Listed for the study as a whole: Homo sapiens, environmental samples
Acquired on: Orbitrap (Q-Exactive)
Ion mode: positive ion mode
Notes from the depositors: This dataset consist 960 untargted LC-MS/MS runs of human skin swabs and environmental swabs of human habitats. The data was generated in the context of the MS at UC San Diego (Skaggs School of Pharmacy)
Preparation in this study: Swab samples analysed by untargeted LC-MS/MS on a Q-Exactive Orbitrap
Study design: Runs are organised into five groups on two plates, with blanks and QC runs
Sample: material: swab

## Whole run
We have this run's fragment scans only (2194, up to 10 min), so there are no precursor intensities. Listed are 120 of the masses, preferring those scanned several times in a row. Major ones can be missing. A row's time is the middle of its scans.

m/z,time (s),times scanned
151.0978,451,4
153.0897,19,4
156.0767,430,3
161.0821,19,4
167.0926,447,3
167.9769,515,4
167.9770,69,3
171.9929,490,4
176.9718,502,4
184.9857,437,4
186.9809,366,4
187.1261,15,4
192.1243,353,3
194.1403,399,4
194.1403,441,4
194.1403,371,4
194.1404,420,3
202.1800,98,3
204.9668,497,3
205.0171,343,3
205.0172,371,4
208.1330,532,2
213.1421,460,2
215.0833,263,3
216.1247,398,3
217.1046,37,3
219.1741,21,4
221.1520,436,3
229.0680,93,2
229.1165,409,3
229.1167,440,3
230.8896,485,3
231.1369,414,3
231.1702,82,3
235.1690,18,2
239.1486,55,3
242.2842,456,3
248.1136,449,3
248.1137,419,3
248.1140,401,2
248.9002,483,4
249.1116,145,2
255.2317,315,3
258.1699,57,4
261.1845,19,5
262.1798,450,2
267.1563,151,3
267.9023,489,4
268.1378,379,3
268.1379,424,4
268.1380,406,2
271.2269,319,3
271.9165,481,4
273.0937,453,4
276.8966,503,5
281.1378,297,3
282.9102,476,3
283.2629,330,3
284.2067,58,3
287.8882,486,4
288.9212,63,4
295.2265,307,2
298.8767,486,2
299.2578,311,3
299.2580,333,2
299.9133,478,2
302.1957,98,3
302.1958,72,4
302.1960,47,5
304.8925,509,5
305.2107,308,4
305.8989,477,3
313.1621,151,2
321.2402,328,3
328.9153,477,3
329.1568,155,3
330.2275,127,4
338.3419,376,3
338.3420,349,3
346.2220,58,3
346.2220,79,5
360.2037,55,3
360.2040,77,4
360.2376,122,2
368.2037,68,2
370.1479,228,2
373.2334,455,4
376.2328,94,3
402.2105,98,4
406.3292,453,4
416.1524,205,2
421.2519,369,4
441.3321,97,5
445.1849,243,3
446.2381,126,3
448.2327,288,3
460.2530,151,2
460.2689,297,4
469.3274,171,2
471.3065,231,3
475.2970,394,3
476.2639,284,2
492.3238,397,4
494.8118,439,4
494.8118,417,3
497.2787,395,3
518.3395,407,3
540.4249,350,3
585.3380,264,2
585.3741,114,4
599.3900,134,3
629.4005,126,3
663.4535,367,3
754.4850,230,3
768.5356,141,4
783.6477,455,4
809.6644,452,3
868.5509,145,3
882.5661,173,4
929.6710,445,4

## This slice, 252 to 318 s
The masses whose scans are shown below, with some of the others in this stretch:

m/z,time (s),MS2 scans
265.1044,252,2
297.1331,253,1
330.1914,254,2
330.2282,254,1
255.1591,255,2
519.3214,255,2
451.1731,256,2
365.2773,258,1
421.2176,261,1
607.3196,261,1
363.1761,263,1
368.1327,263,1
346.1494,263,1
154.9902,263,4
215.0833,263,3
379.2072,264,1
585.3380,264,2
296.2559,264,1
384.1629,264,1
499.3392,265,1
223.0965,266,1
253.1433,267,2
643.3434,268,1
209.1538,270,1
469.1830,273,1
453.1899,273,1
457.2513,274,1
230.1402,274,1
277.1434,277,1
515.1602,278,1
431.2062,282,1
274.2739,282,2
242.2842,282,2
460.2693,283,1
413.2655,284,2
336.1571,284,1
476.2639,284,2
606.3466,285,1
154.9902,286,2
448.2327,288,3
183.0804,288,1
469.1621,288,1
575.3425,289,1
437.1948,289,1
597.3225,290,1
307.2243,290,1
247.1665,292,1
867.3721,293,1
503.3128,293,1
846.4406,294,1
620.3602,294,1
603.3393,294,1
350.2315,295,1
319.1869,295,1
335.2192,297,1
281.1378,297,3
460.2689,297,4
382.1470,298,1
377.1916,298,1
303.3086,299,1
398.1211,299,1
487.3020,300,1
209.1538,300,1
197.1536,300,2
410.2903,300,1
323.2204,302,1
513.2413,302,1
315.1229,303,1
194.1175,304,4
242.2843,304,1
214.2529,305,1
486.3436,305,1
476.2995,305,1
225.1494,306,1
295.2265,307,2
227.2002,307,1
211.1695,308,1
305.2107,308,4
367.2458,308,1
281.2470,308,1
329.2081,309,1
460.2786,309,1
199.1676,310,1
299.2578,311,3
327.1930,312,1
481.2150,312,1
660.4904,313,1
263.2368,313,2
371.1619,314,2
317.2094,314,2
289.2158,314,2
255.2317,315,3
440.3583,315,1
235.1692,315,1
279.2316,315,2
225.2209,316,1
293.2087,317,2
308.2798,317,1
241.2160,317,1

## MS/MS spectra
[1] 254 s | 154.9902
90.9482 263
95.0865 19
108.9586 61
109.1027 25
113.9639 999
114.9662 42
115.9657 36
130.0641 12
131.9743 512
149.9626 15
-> Reads as inorganic or metal-containing ion.

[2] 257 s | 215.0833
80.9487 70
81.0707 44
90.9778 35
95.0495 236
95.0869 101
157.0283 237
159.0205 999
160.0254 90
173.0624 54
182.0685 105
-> Precursor loses C4H8 to 159.0205. Low-mass fragments fit 95.0495 C6H7O+. Ranked ion formulas (unconfirmed): C11H16ClO2+, score 0.14.

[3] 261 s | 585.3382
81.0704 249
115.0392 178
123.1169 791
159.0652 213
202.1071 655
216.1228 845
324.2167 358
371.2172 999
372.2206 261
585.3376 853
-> Best ion formula, uncertain: C29H49N2O10+.
Annotated peaks: m/z 585.3376 C29H49N2O10+ precursor; m/z 371.2172 C18H31N2O6+; m/z 324.2167 C18H30NO4+; m/z 216.1228 C10H18NO4+; m/z 202.1071 C9H16NO4+; m/z 159.0652 C7H11O4+; m/z 123.1169 C9H15+; m/z 115.0392 C5H7O3+; m/z 81.0704 C6H9+

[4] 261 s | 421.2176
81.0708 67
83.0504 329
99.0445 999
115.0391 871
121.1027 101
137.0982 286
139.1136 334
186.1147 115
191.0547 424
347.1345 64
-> Low-mass fragments fit 115.0391 C5H7O3+, 99.0445 C5H7O2+.

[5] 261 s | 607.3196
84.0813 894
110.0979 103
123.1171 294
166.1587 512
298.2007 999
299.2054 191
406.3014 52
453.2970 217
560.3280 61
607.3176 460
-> Low-mass fragments fit 123.1171 C9H15+, 84.0813 C5H10N+. Often a marker: 84.0813 (lysine or pipecolate immonium); isomers are possible.

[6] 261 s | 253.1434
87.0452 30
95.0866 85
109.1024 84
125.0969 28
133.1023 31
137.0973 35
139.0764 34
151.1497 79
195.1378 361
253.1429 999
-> Ion C14H21O4+, likely [M+H]+ of C14H20O4; structure open. This scan alone may not settle the call.
Annotated peaks: m/z 253.1429 C14H21O4+ precursor; m/z 195.1378 C12H19O2+ (C2H2O2 lost); m/z 139.0764 C8H11O2+; m/z 137.0973 C9H13O+; m/z 133.1023 C10H13+; m/z 125.0969 C8H13O+; m/z 109.1024 C8H13+; m/z 95.0866 C7H11+; m/z 87.0452 C4H7O2+
Chance of each structure for C14H20O4 [M+H]+: ethyl 7-(3,5-dioxocyclopenten-1-yl)heptanoate, CCOC(=O)CCCCCCC1=CC(=O)CC1=O, p=0.07; CCOC(=O)CCCCCCC1C(=O)C=CC1=O (in silico), p=0.07; other, p=0.86

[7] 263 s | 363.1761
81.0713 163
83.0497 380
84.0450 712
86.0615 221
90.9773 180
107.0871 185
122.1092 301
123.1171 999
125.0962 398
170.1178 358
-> Low-mass fragments fit 170.1178 C9H16NO2+, 125.0962 C8H13O+, 123.1171 C9H15+, 84.0450 C4H6NO+, 83.0497 C5H7O+. Often a marker: 84.0450 (glutamate or glutamine fragment); isomers are possible. Ranked ion formulas (unconfirmed): C15H27N2O8+, score 0.23.

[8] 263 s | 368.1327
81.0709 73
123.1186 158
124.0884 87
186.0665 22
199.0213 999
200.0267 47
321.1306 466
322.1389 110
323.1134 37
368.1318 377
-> Ranked ion formulas (unconfirmed): C15H23NNaO8+, score 0.12.

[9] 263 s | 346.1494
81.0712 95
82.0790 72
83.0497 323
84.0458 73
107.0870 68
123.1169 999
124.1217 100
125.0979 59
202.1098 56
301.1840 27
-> Low-mass fragments fit 123.1169 C9H15+, 83.0497 C5H7O+. Ranked ion formulas (unconfirmed): C15H24NO8+, score 0.17.

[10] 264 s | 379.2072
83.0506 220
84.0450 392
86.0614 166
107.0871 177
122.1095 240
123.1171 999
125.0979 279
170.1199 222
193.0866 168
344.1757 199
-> Low-mass fragments fit 123.1171 C9H15+, 84.0450 C4H6NO+. Often a marker: 84.0450 (glutamate or glutamine fragment); isomers are possible.

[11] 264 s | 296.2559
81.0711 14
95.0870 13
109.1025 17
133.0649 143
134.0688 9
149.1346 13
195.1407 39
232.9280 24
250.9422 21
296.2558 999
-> Composition C16H35NNaO2+; not identified further. Another ion of the same compound would help confirm this.

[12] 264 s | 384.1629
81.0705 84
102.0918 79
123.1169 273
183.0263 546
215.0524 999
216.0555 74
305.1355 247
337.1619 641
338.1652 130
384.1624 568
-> Ion C16H27NNaO8+, likely [M+Na]+ of C16H27NO8; structure open.
Annotated peaks: m/z 384.1624 C16H27NNaO8+ precursor; m/z 305.1355 C15H22NaO5+ (CH5NO3 lost); m/z 215.0524 C7H12NaO6+; m/z 183.0263 C6H8NaO5+; m/z 123.1169 C9H15+; m/z 102.0918 C5H12NO+; m/z 81.0705 C6H9+

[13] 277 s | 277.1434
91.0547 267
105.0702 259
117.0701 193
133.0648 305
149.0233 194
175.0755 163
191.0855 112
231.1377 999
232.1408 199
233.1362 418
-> Best ion formula, uncertain: C16H21O4+. Possibly formed in the source.
Annotated peaks: m/z 231.1377 C15H19O2+ (CH2O2 lost); m/z 191.0855 C15H11+; m/z 175.0755 C11H11O2+; m/z 149.0233 C8H5O3+; m/z 133.0648 C9H9O+; m/z 117.0701 C9H9+; m/z 105.0702 C8H9+; m/z 91.0547 C7H7+

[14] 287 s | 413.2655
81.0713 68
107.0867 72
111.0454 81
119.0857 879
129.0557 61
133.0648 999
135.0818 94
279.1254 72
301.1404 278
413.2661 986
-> Ion C24H38NaO4+, likely [M+Na]+ of C24H38O4; structure open. Likely class: Benzene and substituted derivatives. This scan alone may not settle the call.
Annotated peaks: m/z 413.2661 C24H38NaO4+ precursor; m/z 133.0648 C9H9O+; m/z 129.0557 C6H9O3+; m/z 119.0857 C9H11+; m/z 107.0867 C8H11+

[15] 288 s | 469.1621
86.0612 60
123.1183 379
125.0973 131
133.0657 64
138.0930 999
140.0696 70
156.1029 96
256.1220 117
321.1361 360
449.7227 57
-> Composition C24H30KO7+; not identified further. Another ion of the same compound would help confirm this.

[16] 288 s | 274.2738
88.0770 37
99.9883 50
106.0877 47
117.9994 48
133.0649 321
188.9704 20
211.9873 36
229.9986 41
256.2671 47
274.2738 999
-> Composition C16H36NO2+; not identified further.

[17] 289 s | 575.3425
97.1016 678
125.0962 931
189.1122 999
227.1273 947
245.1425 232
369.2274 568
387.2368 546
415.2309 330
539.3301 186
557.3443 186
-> Best ion formula, uncertain: C29H51O11+.
Annotated peaks: m/z 369.2274 C20H33O6+; m/z 189.1122 C9H17O4+; m/z 125.0962 C8H13O+; m/z 97.1016 C7H13+

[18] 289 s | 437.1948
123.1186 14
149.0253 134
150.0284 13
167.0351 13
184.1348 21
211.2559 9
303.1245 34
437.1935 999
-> Best ion formula, uncertain: C24H30NaO6+. This scan alone may not settle the call.

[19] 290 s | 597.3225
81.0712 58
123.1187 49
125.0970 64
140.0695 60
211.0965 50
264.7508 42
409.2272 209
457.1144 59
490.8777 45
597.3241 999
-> Best ion formula, uncertain: C29H50NaO11+. This scan alone may not settle the call.

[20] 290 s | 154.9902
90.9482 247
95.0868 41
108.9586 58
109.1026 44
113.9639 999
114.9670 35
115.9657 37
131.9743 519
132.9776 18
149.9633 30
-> Reads as inorganic or metal-containing ion.

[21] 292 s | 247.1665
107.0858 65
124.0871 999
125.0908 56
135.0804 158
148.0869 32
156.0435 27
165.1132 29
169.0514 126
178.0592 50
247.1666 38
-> Best ion formula, uncertain: C12H19N6+. Another ion of the same compound would help confirm this.
Annotated peaks: m/z 247.1666 C12H19N6+ precursor; m/z 135.0804 C7H9N3+•; m/z 124.0871 C6H10N3+; m/z 107.0858 C8H11+

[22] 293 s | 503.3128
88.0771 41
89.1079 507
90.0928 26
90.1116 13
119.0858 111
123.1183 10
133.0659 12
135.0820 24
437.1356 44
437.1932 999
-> Best ion formula, uncertain: C26H48O7P+. Another ion of the same compound would help confirm this. Some main peaks are unassigned, so the spectrum may be mixed.

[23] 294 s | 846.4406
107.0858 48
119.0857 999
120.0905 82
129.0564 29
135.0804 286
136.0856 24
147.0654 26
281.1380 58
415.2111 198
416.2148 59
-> Best ion formula, uncertain: C48H64NO12+. Another ion of the same compound would help confirm this.
Annotated peaks: m/z 415.2111 C24H31O6+; m/z 281.1380 C15H21O5+; m/z 135.0804 C9H11O+; m/z 119.0857 C9H11+; m/z 107.0858 C8H11+

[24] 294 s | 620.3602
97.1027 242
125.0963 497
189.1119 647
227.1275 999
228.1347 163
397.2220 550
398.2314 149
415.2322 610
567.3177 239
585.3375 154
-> Best ion formula, uncertain: C30H54NO12+.
Annotated peaks: m/z 567.3177 C30H47O10+ (2 H2O + NH3 lost); m/z 415.2322 C21H35O8+; m/z 398.2314 C21H34O7+•; m/z 397.2220 C21H33O7+; m/z 227.1275 C12H19O4+; m/z 189.1119 C9H17O4+; m/z 125.0963 C8H13O+

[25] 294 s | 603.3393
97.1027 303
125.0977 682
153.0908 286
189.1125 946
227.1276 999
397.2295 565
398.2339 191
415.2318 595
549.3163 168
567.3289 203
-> Best ion formula, uncertain: C30H51O12+. Another ion of the same compound would help confirm this.

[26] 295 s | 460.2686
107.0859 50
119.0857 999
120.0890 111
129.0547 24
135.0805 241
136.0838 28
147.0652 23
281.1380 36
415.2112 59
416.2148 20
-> Best ion formula, uncertain: C26H38NO6+. This scan alone may not settle the call.
Annotated peaks: m/z 415.2112 C24H31O6+ (C2H7N lost); m/z 135.0805 C9H11O+; m/z 119.0857 C9H11+; m/z 107.0859 C8H11+

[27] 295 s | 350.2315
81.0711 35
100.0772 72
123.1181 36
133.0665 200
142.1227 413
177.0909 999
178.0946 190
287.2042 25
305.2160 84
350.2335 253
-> Low-mass fragments fit 142.1227 C8H16NO+. Ranked ion formulas (unconfirmed): C20H32NO4+, score 0.44.

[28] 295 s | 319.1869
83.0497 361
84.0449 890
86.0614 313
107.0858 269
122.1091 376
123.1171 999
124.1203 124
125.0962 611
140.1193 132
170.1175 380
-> Ion C14H27N2O6+, likely [M+NH4]+ of C14H23NO6; structure open. Another ion of the same compound would help confirm this.
Annotated peaks: m/z 170.1175 C9H16NO2+; m/z 125.0962 C8H13O+; m/z 123.1171 C9H15+; m/z 107.0858 C8H11+; m/z 84.0449 C4H6NO+; m/z 83.0497 C5H7O+

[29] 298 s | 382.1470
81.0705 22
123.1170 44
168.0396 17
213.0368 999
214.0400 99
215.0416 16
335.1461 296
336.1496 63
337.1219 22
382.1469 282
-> Best ion formula, uncertain: C16H25NNaO8+.
Annotated peaks: m/z 382.1469 C16H25NNaO8+ precursor; m/z 213.0368 C7H10NaO6+; m/z 123.1170 C9H15+

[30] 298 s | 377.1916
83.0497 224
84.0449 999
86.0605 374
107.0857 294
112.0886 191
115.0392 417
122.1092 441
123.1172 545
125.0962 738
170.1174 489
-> Best ion formula, uncertain: C16H29N2O8+. The call may need more than this one scan.
Annotated peaks: m/z 170.1174 C9H16NO2+; m/z 125.0962 C8H13O+; m/z 123.1172 C9H15+; m/z 115.0392 C5H7O3+; m/z 107.0857 C8H11+; m/z 86.0605 C4H8NO+; m/z 84.0449 C4H6NO+; m/z 83.0497 C5H7O+

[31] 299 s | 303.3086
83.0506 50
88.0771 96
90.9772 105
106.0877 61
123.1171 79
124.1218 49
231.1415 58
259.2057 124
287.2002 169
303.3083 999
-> Best ion formula, uncertain: C18H40NO2+. What was isolated is the M+1 isotope of that ion.

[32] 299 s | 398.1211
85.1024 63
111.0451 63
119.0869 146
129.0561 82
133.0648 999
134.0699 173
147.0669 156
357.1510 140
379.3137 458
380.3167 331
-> Low-mass fragments fit 147.0669 C7H7N4+.

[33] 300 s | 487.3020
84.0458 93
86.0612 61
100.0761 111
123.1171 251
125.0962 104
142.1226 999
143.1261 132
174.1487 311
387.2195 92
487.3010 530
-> Low-mass fragments fit 125.0962 C8H13O+, 123.1171 C9H15+, 100.0761 C5H10NO+.

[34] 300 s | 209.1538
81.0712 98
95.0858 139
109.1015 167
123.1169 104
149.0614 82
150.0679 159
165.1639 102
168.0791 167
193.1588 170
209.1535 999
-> Composition C13H21O2+; not identified further.

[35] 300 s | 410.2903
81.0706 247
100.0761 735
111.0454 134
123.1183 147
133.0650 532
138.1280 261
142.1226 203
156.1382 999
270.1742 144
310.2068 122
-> Ranked ion formulas (unconfirmed): C23H40NO5+, score 0.77. If C23H40NO5+: assigned ions: 156.1382 C9H18NO+, 142.1226 C8H16NO+, 138.1280 C9H16N+, 133.0650 C9H9O+, 100.0761 C5H10NO+, 81.0706 C6H9+.

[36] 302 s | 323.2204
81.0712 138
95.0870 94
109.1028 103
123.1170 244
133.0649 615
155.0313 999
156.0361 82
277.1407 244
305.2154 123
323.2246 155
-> Best ion formula, uncertain: C19H31O4+. This scan alone may not settle the call. Some main peaks are unassigned, so the spectrum may be mixed.

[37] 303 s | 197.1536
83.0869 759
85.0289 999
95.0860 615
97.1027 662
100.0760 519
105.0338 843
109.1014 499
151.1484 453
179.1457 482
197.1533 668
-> Composition C12H21O2+; not identified further.

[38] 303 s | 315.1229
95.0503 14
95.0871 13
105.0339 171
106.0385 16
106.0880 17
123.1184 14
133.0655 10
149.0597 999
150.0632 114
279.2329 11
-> Likely Diethylene glycol dibenzoate, O=C(OCCOCCOC(=O)c1ccccc1)c1ccccc1 or a close isomer (C18H18O5, [M+H]+).
Annotated peaks: m/z 149.0597 C9H9O2+; m/z 105.0339 C7H5O+
Chance of each structure for C18H18O5 [M+H]+: Diethylene glycol dibenzoate, O=C(OCCOCCOC(=O)c1ccccc1)c1ccccc1, p=0.42; other, p=0.58

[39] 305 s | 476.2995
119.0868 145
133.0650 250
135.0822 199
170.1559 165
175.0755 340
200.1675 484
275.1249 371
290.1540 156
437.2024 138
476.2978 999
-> Best ion formula, uncertain: C25H43NNaO6+. Another ion of the same compound would help confirm this.

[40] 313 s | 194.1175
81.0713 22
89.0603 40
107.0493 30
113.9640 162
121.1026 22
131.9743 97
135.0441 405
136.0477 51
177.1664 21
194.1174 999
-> Composition C11H16NO2+; not identified further. This scan alone may not settle the call.
Annotated peaks: m/z 194.1174 C11H16NO2+ precursor; m/z 135.0441 C8H7O2+ (C3H9N lost); m/z 107.0493 C7H7O+ (C4H9NO lost)

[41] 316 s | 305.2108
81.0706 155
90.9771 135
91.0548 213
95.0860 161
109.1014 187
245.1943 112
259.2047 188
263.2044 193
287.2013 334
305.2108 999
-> Composition C19H29O3+; not identified further.

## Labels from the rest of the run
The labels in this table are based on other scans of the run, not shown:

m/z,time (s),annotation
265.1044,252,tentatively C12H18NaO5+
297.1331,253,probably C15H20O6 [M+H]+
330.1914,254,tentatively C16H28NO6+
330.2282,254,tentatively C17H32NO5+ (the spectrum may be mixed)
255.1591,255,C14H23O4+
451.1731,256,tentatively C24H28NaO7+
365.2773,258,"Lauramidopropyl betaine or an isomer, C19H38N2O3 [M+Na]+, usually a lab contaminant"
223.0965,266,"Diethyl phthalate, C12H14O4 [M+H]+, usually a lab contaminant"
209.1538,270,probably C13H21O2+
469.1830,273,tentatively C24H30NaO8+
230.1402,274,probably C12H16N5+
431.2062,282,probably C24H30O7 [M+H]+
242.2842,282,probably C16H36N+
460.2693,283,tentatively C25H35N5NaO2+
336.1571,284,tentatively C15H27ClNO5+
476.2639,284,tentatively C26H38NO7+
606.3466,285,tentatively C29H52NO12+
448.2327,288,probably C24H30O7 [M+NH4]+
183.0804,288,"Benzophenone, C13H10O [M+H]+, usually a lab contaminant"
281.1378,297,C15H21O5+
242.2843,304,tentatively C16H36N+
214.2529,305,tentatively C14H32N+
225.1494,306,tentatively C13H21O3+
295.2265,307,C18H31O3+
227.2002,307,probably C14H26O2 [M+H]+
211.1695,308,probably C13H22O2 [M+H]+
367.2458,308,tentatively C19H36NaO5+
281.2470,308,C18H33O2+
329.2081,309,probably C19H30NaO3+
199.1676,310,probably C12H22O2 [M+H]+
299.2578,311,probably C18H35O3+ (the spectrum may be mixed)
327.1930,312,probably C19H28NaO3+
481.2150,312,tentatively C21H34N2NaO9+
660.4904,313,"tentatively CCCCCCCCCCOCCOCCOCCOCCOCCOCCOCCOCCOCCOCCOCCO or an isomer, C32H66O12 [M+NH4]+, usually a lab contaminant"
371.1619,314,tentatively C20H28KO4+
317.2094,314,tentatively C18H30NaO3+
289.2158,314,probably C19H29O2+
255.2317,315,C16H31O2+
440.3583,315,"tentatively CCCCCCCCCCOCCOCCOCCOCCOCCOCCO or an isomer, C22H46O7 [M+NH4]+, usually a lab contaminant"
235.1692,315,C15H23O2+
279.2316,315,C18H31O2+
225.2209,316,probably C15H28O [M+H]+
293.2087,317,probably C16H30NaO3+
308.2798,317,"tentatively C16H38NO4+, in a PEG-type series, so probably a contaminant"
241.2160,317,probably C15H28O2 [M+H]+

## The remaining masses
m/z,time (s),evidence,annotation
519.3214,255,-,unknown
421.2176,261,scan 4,unknown
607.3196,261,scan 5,unknown
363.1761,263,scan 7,unknown
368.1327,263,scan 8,unknown
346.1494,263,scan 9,unknown
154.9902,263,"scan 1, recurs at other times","probably an inorganic or metal-containing ion (perhaps background, or a peak's tail)"
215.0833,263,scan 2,unknown
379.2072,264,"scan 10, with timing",probably [M+NH4]+ of the molecule that gives 384.1629 (C16H27NO8)
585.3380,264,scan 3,tentatively C29H49N2O10+
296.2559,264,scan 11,probably C16H35NNaO2+
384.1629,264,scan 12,probably C16H27NO8 [M+Na]+
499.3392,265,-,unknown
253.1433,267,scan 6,probably C14H20O4 [M+H]+
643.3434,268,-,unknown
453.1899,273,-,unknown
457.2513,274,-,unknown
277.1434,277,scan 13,tentatively C16H21O4+
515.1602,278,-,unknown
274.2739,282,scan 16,probably C16H36NO2+
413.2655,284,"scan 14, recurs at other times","probably C24H38O4 [M+Na]+ (perhaps background, or a peak's tail)"
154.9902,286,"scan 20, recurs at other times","probably an inorganic or metal-containing ion (perhaps background, or a peak's tail)"
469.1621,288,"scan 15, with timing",probably [M+K]+ of the molecule that gives 448.2327 (C24H30O7)
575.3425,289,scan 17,tentatively C29H51O11+
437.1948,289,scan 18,tentatively C24H30NaO6+
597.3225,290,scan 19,tentatively C29H50NaO11+
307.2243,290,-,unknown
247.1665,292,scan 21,tentatively C12H19N6+
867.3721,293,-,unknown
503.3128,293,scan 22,tentatively C26H48O7P+ (the spectrum may be mixed)
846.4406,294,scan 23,tentatively C48H64NO12+
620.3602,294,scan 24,tentatively C30H54NO12+
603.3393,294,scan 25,tentatively C30H51O12+
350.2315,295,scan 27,unknown
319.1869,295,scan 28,probably C14H23NO6 [M+NH4]+
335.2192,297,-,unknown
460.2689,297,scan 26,tentatively C26H38NO6+
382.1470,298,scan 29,tentatively C16H25NNaO8+
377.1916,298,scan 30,tentatively C16H29N2O8+
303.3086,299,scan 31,perhaps an isotope peak of C18H40NO2+
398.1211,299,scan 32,unknown
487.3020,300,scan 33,unknown
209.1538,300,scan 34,probably C13H21O2+
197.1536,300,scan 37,probably C12H21O2+
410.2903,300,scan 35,unknown
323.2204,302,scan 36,tentatively C19H31O4+ (the spectrum may be mixed)
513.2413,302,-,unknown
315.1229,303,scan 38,"likely Diethylene glycol dibenzoate or an isomer, C18H18O5 [M+H]+, usually a lab contaminant"
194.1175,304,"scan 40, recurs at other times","probably C11H16NO2+ (perhaps background, or a peak's tail)"
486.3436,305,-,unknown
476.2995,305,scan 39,tentatively C25H43NNaO6+
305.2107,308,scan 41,probably C19H29O3+
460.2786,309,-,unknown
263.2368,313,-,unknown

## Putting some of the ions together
- At 264 s, 2 masses probably come from one molecule, C16H27NO8: 384.1629 [M+Na]+ and 379.2072 [M+NH4]+.
- At 288 s, 2 masses probably come from one molecule, C24H30O7: 448.2327 [M+NH4]+ and 469.1621 [M+K]+.